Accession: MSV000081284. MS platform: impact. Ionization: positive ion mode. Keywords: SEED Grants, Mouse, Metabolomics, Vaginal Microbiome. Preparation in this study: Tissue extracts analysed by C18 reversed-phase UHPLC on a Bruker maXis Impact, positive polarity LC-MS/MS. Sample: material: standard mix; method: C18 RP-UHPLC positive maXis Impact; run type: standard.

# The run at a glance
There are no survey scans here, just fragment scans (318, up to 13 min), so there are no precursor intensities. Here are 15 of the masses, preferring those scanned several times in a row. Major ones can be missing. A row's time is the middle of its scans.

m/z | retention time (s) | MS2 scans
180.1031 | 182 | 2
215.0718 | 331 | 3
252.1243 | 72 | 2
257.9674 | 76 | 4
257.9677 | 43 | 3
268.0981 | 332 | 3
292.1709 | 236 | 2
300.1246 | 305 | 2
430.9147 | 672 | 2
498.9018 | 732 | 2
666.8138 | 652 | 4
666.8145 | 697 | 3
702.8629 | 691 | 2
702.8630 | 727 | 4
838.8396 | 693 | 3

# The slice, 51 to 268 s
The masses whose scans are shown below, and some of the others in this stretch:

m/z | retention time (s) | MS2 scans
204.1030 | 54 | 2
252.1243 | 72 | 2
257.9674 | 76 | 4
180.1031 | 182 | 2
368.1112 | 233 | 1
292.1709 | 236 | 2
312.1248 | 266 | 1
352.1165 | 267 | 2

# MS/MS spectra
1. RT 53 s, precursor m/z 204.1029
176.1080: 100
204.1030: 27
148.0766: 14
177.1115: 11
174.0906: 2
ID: Best ion formula, uncertain: C12H14NO2+. Estimated probability 0.50.
Chance of each structure for C12H13NO2 [M+H]+: 1-ethyl-5-hydroxy-2-methylindole-3-carbaldehyde, CCn1c(C)c(C=O)c2cc(O)ccc21: 30%; something else: 70%
Peaks: 148.0766 = C9H10NO+ (loss of C3H4O); 176.1080 = C11H14NO+ (loss of CO); 204.1030 = precursor

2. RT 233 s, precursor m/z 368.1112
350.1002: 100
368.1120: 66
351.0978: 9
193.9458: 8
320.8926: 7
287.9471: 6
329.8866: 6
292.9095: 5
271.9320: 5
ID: Likely formula C18H19NO6 ([M+Na]+, ion C18H19NNaO6+). Another ion of the same compound would help confirm this. Estimated probability 0.79.
Peaks: 350.1002 = C18H17NNaO5+ (loss of H2O); 368.1120 = precursor

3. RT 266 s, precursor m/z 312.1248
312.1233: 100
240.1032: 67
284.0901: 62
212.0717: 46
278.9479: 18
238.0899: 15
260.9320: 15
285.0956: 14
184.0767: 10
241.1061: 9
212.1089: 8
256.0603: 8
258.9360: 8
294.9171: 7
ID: Best ion formula, uncertain: C18H18NO4+. This scan alone may not settle the call. Estimated probability 0.84.
Peaks: 184.0767 = C12H10NO+; 212.0717 = C13H10NO2+; 240.1032 = C15H14NO2+ (loss of C3H4O2); 256.0603 = C14H10NO4+ (loss of C4H8); 284.0901 = C16H14NO4+ (loss of C2H4); 312.1233 = precursor

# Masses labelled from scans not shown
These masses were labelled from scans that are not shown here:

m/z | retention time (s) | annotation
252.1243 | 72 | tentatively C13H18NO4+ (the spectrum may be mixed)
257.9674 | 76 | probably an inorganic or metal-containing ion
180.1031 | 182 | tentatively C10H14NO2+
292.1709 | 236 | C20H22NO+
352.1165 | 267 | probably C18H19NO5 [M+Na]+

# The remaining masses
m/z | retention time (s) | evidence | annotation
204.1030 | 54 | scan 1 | tentatively C12H14NO2+
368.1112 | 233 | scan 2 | probably C18H19NO6 [M+Na]+
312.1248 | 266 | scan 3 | tentatively C18H18NO4+